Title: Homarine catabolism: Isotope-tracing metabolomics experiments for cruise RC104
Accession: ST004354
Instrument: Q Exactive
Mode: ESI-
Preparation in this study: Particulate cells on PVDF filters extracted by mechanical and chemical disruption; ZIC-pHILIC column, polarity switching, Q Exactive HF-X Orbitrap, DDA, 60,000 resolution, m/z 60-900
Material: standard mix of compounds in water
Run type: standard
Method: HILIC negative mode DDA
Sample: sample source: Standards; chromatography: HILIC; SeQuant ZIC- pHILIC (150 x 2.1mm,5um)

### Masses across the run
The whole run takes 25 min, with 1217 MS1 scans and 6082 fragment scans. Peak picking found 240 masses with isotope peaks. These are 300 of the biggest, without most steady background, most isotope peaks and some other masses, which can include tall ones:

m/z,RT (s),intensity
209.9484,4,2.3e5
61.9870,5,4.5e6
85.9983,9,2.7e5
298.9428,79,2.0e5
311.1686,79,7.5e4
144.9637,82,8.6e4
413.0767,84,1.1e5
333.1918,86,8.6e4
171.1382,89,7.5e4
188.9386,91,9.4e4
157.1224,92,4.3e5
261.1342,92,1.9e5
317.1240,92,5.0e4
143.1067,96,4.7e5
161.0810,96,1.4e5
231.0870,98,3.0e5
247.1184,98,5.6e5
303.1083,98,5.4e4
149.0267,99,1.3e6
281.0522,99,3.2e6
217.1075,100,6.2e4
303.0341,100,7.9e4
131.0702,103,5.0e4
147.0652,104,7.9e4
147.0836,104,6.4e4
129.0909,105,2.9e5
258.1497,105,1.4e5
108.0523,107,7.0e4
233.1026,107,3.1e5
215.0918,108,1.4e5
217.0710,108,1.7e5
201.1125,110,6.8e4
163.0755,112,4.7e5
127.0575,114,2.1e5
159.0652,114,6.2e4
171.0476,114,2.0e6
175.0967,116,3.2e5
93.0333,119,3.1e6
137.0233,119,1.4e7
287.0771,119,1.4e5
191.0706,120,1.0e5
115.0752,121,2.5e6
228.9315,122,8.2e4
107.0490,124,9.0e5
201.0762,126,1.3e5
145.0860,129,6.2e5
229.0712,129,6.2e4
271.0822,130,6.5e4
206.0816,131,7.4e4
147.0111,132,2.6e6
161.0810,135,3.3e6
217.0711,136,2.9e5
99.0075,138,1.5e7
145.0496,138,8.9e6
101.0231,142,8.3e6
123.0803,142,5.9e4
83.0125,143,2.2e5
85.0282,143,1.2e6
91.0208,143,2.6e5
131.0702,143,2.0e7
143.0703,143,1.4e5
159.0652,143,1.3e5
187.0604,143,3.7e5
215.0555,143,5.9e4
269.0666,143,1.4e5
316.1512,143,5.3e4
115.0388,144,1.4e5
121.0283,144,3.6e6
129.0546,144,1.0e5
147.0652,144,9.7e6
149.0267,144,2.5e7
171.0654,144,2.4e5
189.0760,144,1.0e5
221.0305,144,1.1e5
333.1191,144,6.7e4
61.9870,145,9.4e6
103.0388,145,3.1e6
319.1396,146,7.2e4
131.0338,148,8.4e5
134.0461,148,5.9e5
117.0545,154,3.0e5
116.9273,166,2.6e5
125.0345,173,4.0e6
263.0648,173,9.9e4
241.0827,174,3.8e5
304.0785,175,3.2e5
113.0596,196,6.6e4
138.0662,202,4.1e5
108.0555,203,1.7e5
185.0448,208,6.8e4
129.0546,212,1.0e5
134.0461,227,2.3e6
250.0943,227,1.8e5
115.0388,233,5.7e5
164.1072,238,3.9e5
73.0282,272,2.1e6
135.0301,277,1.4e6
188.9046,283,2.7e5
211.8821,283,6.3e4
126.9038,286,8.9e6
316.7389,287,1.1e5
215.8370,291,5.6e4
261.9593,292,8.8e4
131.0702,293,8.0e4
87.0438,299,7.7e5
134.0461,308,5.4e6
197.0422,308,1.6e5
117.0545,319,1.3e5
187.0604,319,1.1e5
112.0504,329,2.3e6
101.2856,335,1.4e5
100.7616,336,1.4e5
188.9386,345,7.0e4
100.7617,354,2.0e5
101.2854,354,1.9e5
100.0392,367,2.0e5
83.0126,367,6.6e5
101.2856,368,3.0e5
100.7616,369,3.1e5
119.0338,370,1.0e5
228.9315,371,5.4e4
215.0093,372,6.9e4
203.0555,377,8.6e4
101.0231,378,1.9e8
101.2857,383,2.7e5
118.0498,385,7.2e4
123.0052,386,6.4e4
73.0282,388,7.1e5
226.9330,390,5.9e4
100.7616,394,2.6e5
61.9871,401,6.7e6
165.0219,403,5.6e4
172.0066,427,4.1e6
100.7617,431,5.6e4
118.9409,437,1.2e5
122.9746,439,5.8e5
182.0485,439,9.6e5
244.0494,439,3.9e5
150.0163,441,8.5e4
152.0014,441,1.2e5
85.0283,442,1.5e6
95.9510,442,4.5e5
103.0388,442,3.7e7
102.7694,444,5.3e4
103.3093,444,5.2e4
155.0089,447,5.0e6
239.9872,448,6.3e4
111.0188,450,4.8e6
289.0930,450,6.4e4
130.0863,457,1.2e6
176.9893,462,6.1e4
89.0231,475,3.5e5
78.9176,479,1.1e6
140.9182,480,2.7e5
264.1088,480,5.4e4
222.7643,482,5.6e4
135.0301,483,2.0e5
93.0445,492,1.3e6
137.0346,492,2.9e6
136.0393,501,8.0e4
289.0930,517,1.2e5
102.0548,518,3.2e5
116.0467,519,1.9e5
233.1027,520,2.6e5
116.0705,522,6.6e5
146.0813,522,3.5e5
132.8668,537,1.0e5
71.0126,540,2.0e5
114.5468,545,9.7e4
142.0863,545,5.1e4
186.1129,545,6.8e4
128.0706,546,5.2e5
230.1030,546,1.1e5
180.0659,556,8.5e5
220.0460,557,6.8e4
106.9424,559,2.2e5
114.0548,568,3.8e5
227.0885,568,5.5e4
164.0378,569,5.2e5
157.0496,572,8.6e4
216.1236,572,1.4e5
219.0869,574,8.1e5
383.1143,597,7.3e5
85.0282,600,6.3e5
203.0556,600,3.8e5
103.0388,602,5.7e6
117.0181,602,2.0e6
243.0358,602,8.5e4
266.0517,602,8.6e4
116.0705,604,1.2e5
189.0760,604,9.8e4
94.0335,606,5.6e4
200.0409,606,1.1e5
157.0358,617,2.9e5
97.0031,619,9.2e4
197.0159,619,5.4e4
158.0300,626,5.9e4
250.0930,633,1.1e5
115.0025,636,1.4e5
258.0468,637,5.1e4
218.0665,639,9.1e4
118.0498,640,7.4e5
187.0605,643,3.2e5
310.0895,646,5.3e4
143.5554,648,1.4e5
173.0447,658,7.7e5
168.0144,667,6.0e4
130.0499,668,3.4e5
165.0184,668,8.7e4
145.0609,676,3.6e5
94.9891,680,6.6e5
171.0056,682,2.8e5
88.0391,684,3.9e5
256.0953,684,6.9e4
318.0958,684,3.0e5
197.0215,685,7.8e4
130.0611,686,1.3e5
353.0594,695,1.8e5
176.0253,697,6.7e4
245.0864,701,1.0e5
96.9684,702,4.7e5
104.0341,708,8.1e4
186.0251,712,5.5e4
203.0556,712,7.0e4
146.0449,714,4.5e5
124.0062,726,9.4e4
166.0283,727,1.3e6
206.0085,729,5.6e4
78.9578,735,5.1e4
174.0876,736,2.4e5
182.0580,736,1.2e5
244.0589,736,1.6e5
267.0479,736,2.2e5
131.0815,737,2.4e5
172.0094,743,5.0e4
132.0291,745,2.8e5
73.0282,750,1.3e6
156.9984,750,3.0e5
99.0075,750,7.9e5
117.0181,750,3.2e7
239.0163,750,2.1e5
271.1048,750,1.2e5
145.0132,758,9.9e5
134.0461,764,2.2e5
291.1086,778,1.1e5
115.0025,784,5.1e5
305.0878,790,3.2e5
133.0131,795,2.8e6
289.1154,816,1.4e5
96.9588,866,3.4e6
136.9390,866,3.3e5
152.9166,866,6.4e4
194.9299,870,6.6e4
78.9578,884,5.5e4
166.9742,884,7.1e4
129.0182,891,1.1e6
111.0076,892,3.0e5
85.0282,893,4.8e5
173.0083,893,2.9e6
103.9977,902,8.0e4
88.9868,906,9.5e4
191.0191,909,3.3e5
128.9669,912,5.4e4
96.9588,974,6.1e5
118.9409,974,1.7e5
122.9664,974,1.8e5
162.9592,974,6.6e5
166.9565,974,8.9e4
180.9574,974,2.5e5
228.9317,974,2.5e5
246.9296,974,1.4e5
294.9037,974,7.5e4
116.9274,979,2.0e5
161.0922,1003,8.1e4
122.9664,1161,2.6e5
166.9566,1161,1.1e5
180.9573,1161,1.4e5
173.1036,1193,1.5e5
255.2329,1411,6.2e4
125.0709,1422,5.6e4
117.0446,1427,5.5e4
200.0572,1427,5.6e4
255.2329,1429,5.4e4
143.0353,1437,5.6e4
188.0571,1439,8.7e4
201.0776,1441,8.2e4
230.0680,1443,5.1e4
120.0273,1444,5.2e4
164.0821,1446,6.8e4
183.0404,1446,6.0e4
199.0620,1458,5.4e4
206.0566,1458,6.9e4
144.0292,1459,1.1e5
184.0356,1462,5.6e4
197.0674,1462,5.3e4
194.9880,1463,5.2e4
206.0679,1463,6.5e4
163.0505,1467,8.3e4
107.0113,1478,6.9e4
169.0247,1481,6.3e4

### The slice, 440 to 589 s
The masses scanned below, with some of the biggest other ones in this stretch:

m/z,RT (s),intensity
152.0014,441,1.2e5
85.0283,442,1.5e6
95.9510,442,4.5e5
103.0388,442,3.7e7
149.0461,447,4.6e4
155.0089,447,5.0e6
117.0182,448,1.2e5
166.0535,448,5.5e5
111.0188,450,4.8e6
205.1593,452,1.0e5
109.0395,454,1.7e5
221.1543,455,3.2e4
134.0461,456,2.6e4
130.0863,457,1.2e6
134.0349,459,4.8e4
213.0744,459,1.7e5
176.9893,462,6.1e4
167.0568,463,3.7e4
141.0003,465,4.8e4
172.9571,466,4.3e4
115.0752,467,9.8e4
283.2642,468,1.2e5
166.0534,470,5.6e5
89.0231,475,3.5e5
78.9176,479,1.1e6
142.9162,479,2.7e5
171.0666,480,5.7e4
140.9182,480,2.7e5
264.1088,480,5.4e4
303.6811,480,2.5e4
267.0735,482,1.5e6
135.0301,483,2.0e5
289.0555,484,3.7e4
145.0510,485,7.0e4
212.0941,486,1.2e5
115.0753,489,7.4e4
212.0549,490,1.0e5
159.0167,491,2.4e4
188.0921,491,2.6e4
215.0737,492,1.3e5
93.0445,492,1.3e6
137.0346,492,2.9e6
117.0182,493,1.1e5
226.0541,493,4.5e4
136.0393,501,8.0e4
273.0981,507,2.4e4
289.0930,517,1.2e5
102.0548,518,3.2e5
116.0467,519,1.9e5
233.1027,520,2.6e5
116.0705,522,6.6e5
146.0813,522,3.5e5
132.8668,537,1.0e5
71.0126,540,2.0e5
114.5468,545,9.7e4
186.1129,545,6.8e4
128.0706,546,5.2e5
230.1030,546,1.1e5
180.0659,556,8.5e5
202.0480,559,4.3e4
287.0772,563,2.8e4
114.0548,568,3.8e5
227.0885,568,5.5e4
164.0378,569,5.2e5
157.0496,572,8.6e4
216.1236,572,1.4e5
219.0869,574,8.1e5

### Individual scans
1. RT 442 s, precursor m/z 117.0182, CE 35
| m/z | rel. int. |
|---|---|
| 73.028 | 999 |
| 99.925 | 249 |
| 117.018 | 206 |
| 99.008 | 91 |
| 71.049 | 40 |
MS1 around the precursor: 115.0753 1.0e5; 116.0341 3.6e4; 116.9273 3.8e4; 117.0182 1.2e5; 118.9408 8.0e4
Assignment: The ion is C4H5O4-.
Peak assignments: 117.018 = C4H5O4- precursor; 99.008 = C4H3O3- (loss of H2O); 73.028 = C3H5O2- (loss of CO2)

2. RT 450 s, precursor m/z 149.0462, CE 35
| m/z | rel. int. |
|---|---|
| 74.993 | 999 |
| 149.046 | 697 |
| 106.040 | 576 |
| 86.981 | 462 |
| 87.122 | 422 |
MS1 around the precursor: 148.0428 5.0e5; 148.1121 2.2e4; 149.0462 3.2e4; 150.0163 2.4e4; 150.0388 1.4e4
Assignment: Tentative composition C6H5N4O-.

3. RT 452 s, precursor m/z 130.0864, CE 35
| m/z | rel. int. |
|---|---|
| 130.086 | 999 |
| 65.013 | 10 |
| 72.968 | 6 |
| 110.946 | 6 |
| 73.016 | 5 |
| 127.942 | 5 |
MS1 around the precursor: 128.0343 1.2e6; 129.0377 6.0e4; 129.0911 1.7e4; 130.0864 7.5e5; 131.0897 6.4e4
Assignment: Tentative composition C6H12NO2-. This scan alone may not settle the call.

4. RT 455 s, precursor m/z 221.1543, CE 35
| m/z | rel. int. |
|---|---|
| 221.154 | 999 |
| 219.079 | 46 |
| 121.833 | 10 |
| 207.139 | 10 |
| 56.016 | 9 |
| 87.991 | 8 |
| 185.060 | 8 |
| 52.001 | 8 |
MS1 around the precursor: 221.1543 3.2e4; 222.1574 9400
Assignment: Tentative composition C14H21O2-. This scan alone may not settle the call.

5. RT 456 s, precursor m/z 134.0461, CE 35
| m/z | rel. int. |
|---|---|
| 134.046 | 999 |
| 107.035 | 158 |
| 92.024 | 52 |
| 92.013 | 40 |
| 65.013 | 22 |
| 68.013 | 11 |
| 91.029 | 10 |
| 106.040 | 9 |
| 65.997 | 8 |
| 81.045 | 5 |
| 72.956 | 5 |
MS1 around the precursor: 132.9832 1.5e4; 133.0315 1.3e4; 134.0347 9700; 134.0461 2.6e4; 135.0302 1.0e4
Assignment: Neutral losses: HCN to 107.035. Small ions: 68.013 C3H2NO-.

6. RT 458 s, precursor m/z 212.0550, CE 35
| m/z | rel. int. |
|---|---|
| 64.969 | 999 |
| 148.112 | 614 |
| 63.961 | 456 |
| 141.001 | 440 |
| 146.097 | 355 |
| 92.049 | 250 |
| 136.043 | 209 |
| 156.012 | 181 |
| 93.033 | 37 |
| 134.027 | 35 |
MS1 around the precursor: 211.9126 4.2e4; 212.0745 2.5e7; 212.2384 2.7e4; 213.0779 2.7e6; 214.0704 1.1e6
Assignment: Not annotated. The spectrum may be mixed.

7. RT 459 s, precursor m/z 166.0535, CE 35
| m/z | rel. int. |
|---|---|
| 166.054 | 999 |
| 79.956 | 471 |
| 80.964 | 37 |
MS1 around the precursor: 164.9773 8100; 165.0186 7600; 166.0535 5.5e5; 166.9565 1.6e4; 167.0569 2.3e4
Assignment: Reads as inorganic or metal-containing ion. This scan alone may not settle the call.

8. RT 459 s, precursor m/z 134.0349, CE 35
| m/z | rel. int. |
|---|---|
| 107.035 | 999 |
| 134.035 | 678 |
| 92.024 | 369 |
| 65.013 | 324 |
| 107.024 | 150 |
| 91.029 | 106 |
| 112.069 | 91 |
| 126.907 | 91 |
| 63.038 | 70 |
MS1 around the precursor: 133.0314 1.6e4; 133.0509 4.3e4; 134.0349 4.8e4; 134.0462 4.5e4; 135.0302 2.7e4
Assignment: Tentative composition C6H4N3O-. This scan alone may not settle the call. The spectrum may be mixed.

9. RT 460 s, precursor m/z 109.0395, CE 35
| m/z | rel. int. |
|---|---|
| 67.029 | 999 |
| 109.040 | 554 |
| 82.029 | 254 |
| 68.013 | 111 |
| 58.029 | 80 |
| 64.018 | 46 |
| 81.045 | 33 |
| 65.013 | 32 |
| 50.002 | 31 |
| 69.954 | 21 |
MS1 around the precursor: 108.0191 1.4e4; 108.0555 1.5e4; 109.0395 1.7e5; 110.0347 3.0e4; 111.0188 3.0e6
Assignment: Tentative composition C5H5N2O-. The call may need more than this one scan.
Peak assignments: 109.040 = C5H5N2O- precursor; 82.029 = C4H4NO- (loss of HCN); 68.013 = C3H2NO- (loss of C2H3N); 67.029 = C3H3N2- (loss of C2H2O); 64.018 = C4H2N- (loss of CH3NO)

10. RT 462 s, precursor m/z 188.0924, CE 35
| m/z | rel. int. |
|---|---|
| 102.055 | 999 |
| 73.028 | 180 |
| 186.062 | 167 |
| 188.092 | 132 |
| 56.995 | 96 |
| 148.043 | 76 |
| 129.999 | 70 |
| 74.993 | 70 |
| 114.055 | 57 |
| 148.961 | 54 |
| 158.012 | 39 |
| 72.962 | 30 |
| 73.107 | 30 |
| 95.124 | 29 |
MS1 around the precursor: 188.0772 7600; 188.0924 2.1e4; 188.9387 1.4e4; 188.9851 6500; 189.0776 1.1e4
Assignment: Likely formula C8H15NO4 ([M-H]-, ion C8H14NO4-). This scan alone may not settle the call.
Peak assignments: 188.092 = C8H14NO4- precursor; 114.055 = C5H8NO2- (loss of C3H6O2); 102.055 = C4H8NO2- (loss of C4H6O2); 73.028 = C3H5O2- (loss of C5H9NO2)

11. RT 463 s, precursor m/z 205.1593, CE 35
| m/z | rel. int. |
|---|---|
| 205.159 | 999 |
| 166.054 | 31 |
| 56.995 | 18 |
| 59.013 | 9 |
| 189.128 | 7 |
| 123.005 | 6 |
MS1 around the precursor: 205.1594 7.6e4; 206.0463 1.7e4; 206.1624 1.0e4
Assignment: Tentative composition C14H21O-. This scan alone may not settle the call.

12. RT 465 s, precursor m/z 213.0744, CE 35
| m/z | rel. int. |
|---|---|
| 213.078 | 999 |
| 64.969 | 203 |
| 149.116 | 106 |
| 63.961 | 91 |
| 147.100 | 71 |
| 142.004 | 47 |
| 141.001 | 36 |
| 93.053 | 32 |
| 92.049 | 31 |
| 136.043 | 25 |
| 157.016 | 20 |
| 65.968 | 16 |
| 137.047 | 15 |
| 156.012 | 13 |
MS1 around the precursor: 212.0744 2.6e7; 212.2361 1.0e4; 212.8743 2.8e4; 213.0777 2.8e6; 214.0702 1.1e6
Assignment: No annotation. The spectrum may be mixed.

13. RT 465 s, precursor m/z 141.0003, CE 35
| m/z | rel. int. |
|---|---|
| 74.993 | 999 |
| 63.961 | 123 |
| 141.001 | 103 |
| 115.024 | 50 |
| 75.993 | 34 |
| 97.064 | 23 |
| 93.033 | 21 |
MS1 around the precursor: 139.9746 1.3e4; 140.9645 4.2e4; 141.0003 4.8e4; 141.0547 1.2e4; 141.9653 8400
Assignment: Reads as inorganic or metal-containing ion. This scan alone may not settle the call. The spectrum may be mixed.

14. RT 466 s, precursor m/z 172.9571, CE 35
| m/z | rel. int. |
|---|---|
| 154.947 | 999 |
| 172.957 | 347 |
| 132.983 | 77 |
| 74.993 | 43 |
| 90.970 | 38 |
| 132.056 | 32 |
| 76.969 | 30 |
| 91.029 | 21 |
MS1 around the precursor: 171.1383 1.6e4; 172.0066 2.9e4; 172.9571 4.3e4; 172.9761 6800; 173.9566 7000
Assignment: Formula candidates: C5H2ClN2OS- 0.29.

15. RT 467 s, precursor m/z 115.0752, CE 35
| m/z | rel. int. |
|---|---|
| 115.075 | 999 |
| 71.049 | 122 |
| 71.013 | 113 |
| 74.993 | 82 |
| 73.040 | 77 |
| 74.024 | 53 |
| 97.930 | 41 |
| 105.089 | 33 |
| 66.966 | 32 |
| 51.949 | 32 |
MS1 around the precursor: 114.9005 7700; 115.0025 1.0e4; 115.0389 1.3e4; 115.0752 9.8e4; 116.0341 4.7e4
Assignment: Likely formula C6H12O2 ([M-H]-, ion C6H11O2-).

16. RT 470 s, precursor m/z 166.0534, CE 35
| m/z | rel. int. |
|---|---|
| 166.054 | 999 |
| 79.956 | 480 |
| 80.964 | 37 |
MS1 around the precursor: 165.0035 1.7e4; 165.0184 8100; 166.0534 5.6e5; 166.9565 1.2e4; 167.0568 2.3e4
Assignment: Reads as inorganic or metal-containing ion.

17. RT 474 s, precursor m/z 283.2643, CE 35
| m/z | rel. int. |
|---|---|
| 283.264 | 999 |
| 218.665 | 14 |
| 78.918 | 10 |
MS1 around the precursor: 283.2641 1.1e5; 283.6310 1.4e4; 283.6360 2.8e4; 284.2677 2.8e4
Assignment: The ion is C18H35O2-. This scan alone may not settle the call.

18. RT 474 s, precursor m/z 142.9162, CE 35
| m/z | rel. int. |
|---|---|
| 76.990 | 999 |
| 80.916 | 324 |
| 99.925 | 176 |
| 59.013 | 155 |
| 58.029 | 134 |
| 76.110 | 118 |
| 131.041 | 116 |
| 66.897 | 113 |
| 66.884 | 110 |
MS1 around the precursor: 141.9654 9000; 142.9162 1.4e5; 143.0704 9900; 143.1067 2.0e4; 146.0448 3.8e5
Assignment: Unknown.

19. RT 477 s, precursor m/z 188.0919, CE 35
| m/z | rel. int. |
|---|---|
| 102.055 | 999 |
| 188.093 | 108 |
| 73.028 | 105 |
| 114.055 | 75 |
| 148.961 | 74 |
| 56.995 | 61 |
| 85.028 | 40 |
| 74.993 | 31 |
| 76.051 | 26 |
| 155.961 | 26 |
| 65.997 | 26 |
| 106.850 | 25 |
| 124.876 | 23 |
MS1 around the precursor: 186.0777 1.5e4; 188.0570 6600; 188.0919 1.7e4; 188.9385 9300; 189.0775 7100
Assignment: The ion is C8H14NO4-. Class: Carboxylic acids and derivatives.
Peak assignments: 188.093 = C8H14NO4- precursor; 114.055 = C5H8NO2- (loss of C3H6O2); 102.055 = C4H8NO2- (loss of C4H6O2); 73.028 = C3H5O2- (loss of C5H9NO2)

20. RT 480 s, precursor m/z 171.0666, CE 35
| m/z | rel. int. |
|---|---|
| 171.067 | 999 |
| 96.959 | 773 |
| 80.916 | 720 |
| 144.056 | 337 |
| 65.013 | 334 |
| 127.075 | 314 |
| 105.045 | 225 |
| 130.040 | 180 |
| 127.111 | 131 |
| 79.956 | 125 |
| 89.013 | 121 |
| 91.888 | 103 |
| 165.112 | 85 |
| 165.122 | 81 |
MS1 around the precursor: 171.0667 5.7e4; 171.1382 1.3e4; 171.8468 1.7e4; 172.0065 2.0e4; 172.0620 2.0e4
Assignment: Neutral losses: HCN to 144.056, CO2 to 127.075.

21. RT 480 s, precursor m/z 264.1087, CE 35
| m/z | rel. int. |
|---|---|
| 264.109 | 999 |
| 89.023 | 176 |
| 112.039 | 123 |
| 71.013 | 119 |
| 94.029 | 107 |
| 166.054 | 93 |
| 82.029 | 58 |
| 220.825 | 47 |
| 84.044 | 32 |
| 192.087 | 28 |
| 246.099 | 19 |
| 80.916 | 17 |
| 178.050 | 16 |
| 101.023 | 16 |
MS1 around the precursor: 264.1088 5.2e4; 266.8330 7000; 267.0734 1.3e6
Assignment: Ion C10H18NO7-; neutral C10H19NO7, RDBE 2; structure open.
Peak assignments: 264.109 = C10H18NO7- precursor; 192.087 = C7H14NO5- (loss of C3H4O2); 178.050 = C9H8NO3-; 112.039 = C5H6NO2- (loss of C5H12O5); 101.023 = C4H5O3- (loss of C6H13NO4); 94.029 = C5H4NO-; 89.023 = C3H5O3- (loss of C7H13NO4); 84.044 = C4H6NO- (loss of C6H12O6); 82.029 = C4H4NO- (loss of C6H14O6); 71.013 = C3H3O2- (loss of C7H15NO5)

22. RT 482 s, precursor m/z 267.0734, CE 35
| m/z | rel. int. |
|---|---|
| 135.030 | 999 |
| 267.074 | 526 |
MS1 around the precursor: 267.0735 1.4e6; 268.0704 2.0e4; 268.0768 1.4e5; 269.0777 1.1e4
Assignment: Tentatively Inosine, O=c1nc[nH]c2c1ncn2C1OC(CO)C(O)C1O (C10H12N4O5, [M-H]-). This scan alone may not settle the call.
Structure candidates for C10H12N4O5 [M-H]-, most likely first: Inosine, O=c1nc[nH]c2c1ncn2C1OC(CO)C(O)C1O (0.68); Allopurinol riboside, OCC1OC(n2ncc3c(O)ncnc32)C(O)C1O (0.08); 2-(hydroxymethyl)-5-(2-hydroxypurin-9-yl)oxolane-3,4-diol, O=c1nc2c(c[nH]1)ncn2C1OC(CO)C(O)C1O (0.03); other (0.21)
Peak assignments: 267.074 = C10H11N4O5- precursor; 135.030 = C5H3N4O- (loss of C5H8O4)

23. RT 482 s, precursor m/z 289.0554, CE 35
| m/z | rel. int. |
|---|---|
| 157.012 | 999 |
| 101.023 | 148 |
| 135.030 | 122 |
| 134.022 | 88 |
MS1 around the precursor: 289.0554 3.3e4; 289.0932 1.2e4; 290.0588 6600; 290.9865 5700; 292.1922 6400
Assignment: Appears at about the same time as scan 22, and the two masses fit one molecule, C10H12N4O5, as [M-H]- there and [M+Na-2H]- here. Tentatively Inosine, O=c1nc[nH]c2c1ncn2C1OC(CO)C(O)C1O (C10H12N4O5, [M+Na-2H]-). Another ion of the same compound would help confirm this.
Peak assignments: 135.030 = C5H3N4O- (loss of C5H7NaO4); 101.023 = C4H5O3- (loss of C6H5N4NaO2)

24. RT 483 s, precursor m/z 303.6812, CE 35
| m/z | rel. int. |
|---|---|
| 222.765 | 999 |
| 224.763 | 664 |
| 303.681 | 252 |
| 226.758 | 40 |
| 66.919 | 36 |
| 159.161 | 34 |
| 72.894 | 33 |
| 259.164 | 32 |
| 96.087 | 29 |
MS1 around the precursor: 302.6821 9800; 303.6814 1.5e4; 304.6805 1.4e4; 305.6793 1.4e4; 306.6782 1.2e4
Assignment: Reads as inorganic or metal-containing ion.

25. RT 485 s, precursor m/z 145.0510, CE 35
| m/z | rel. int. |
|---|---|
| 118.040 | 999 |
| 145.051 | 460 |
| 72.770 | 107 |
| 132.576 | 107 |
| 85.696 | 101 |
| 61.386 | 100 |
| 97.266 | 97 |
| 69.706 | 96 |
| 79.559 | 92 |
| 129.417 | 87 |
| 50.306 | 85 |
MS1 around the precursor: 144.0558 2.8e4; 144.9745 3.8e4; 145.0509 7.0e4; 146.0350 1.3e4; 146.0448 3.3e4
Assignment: Likely formula C7H6N4 ([M-H]-, ion C7H5N4-). This scan alone may not settle the call.
Peak assignments: 145.051 = C7H5N4- precursor; 118.040 = C6H4N3- (loss of HCN)

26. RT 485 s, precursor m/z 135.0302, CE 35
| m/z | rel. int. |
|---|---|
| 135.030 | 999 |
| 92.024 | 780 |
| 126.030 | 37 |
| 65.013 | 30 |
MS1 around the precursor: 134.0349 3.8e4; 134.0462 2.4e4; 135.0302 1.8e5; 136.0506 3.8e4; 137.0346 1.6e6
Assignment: Comes out with scan 22, which has this ion among its fragments, so it may be a piece formed before the scan. Without that clue: The ion is C5H3N4O-.
Peak assignments: 135.030 = C5H3N4O- precursor; 92.024 = C4H2N3- (loss of HNCO)

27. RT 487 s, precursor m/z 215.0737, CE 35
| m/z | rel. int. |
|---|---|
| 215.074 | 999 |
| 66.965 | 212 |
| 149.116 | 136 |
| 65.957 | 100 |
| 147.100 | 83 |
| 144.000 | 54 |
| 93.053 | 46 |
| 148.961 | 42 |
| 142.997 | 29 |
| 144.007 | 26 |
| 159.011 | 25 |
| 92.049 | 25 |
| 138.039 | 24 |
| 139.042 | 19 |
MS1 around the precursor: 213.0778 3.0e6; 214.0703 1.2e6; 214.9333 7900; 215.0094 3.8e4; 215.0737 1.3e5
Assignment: Neutral losses: C4H8 to 159.011.

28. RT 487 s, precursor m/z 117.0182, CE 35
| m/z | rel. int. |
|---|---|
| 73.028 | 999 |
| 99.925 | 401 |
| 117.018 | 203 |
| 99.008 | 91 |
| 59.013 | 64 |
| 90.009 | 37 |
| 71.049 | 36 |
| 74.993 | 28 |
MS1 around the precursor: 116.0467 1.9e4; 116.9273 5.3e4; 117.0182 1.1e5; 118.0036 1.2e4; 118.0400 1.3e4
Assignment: The ion is C4H5O4-.
Peak assignments: 117.018 = C4H5O4- precursor; 99.008 = C4H3O3- (loss of H2O); 73.028 = C3H5O2- (loss of CO2); 59.013 = C2H3O2- (loss of C2H2O2)

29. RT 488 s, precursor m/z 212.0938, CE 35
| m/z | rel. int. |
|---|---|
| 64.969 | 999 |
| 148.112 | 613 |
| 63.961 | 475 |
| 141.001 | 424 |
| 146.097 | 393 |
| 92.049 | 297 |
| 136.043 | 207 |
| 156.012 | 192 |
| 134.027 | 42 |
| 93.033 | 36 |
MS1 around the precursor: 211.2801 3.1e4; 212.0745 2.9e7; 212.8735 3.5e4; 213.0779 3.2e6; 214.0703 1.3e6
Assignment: Small ions: 148.112 C10H14N-, 146.097 C10H12N-, 92.049 C6H6N-. The spectrum may be mixed.

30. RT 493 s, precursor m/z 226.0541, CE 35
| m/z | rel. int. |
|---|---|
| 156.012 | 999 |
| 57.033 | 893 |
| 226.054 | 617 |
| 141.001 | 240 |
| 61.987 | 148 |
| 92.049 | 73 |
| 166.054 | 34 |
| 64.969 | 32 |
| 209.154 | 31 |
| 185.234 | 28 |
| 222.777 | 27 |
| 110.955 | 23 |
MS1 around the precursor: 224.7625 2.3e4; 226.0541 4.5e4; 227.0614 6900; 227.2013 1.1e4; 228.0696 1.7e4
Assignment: The ion is C10H12NO3S-.
Peak assignments: 226.054 = C10H12NO3S- precursor; 156.012 = C6H6NO2S- (loss of C4H6O); 141.001 = C6H5O2S- (loss of C4H7NO); 92.049 = C6H6N- (loss of C4H6O3S); 57.033 = C3H5O- (loss of C7H7NO2S)

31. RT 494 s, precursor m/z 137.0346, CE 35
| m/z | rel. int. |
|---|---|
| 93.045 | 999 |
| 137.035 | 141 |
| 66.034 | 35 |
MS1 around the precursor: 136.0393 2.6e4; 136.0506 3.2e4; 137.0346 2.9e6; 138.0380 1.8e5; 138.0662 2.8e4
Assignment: Tentative composition C6H5N2O2-.
Structure candidates for C6H6N2O2 [M-H]-, most likely first: 2-aminonicotinic acid, Nc1ncccc1C(=O)O (0.33); other (0.67)
Peak assignments: 137.035 = C6H5N2O2- precursor; 93.045 = C5H5N2- (loss of CO2)

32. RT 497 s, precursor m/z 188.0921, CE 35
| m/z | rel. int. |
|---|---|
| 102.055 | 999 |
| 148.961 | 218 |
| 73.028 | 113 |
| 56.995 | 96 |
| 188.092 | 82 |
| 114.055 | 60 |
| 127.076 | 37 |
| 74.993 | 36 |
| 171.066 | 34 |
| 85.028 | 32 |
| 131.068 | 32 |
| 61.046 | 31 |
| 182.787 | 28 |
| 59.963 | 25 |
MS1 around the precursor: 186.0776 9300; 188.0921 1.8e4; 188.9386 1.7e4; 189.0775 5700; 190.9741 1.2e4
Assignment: Likely formula C8H15NO4 ([M-H]-, ion C8H14NO4-).
Structure candidates for C8H15NO4 [M-H]-, most likely first: 3-(2-carboxypropylamino)-2-methylpropanoic acid, CC(CNCC(C)C(=O)O)C(=O)O (0.40); methyl 3-[(3-methoxy-3-oxopropyl)amino]propanoate, COC(=O)CCNCCC(=O)OC (0.05); other (0.55)
Peak assignments: 188.092 = C8H14NO4- precursor; 114.055 = C5H8NO2- (loss of C3H6O2); 102.055 = C4H8NO2- (loss of C4H6O2); 73.028 = C3H5O2- (loss of C5H9NO2)

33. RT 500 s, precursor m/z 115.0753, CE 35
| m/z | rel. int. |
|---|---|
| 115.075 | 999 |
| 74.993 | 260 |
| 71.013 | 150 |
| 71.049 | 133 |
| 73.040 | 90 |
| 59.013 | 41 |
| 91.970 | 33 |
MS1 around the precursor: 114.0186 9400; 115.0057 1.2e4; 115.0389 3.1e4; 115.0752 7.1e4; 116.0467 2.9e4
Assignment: Tentative composition C6H11O2-. This scan alone may not settle the call.

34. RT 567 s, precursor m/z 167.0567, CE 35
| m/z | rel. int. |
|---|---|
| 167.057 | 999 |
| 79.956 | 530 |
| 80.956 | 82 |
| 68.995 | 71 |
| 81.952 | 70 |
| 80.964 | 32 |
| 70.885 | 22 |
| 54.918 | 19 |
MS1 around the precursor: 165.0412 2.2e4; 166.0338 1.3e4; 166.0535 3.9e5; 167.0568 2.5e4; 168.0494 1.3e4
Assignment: Reads as inorganic or metal-containing ion.

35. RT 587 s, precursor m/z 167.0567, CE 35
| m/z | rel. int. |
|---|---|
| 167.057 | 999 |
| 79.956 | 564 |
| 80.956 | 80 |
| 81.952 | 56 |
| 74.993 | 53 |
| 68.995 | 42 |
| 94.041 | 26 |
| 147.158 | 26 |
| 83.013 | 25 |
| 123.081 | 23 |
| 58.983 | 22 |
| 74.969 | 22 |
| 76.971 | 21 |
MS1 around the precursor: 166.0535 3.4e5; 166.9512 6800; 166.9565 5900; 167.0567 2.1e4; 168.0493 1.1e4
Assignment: Reads as inorganic or metal-containing ion.

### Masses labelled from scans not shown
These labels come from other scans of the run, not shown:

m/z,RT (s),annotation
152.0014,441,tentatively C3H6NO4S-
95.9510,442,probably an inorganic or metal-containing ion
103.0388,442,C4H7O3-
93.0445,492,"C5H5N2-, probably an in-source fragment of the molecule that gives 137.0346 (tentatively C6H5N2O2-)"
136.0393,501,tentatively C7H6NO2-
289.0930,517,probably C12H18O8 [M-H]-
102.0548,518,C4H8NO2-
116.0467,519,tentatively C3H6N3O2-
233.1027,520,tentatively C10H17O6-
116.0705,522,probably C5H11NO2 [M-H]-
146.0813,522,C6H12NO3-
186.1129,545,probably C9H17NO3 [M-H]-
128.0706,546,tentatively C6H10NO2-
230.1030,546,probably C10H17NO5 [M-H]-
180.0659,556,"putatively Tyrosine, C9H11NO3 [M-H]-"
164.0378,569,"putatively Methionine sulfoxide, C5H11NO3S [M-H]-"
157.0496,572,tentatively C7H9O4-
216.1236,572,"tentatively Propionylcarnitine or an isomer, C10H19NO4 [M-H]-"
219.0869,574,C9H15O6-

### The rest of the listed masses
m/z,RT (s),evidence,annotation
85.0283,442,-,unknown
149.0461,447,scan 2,tentatively C6H5N4O-
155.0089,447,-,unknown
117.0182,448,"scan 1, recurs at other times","C4H5O4- (perhaps background, or a peak's tail)"
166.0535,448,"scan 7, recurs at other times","probably an inorganic or metal-containing ion (perhaps background, or a peak's tail)"
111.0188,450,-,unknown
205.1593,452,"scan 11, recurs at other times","tentatively C14H21O- (perhaps background, or a peak's tail)"
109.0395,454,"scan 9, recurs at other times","tentatively C5H5N2O- (perhaps background, or a peak's tail)"
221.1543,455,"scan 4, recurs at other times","tentatively C14H21O2- (perhaps background, or a peak's tail)"
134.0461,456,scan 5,unknown
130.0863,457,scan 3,tentatively C6H12NO2-
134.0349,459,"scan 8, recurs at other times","tentatively C6H4N3O- (the spectrum may be mixed) (perhaps background, or a peak's tail)"
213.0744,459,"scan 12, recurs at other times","unknown (perhaps background, or a peak's tail)"
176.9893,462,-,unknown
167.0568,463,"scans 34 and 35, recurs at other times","probably an inorganic or metal-containing ion (perhaps background, or a peak's tail)"
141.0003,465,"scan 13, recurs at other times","probably an inorganic or metal-containing ion (perhaps background, or a peak's tail)"
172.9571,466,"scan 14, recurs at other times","unknown (perhaps background, or a peak's tail)"
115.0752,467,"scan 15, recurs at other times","probably C6H12O2 [M-H]- (perhaps background, or a peak's tail)"
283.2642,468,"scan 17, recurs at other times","probably C18H35O2- (perhaps background, or a peak's tail)"
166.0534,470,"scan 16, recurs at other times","probably an inorganic or metal-containing ion (perhaps background, or a peak's tail)"
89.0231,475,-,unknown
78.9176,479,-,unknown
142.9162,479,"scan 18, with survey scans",probably an isotope peak of 140.9182
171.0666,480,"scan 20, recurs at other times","unknown (perhaps background, or a peak's tail)"
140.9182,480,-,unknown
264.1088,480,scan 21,C10H18NO7-
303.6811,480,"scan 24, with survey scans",probably an isotope peak of 301.6830
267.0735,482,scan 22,"tentatively Inosine, C10H12N4O5 [M-H]-"
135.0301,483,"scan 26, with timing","C5H3N4O-, probably an in-source fragment of the molecule that gives 267.0735 (tentatively Inosine)"
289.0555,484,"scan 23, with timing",probably [M+Na-2H]- of the molecule that gives 267.0735 (tentatively Inosine)
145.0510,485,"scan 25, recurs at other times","probably C7H6N4 [M-H]- (perhaps background, or a peak's tail)"
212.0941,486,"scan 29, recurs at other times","unknown (perhaps background, or a peak's tail)"
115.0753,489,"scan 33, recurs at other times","tentatively C6H11O2- (perhaps background, or a peak's tail)"
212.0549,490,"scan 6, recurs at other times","unknown (perhaps background, or a peak's tail)"
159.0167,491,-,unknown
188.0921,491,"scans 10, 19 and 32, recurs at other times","probably C8H15NO4 [M-H]- (perhaps background, or a peak's tail)"
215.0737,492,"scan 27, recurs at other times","unknown (perhaps background, or a peak's tail)"
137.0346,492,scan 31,tentatively C6H5N2O2-
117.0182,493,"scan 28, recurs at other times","C4H5O4- (perhaps background, or a peak's tail)"
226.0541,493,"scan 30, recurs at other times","C10H12NO3S- (perhaps background, or a peak's tail)"
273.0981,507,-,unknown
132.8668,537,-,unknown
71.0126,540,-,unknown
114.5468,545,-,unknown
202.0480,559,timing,probably [M+Na-2H]- of the molecule that gives 180.0659 (putatively Tyrosine)
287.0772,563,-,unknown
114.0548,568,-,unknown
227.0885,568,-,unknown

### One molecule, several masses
- At 482 s, 3 masses probably come from one molecule, tentatively Inosine (C10H12N4O5): 267.0735 [M-H]-, 289.0555 [M+Na-2H]- and 135.0301 fragment.
- At 556 s, 2 masses probably come from one molecule, putatively Tyrosine (C9H11NO3): 180.0659 [M-H]- and 202.0480 [M+Na-2H]-.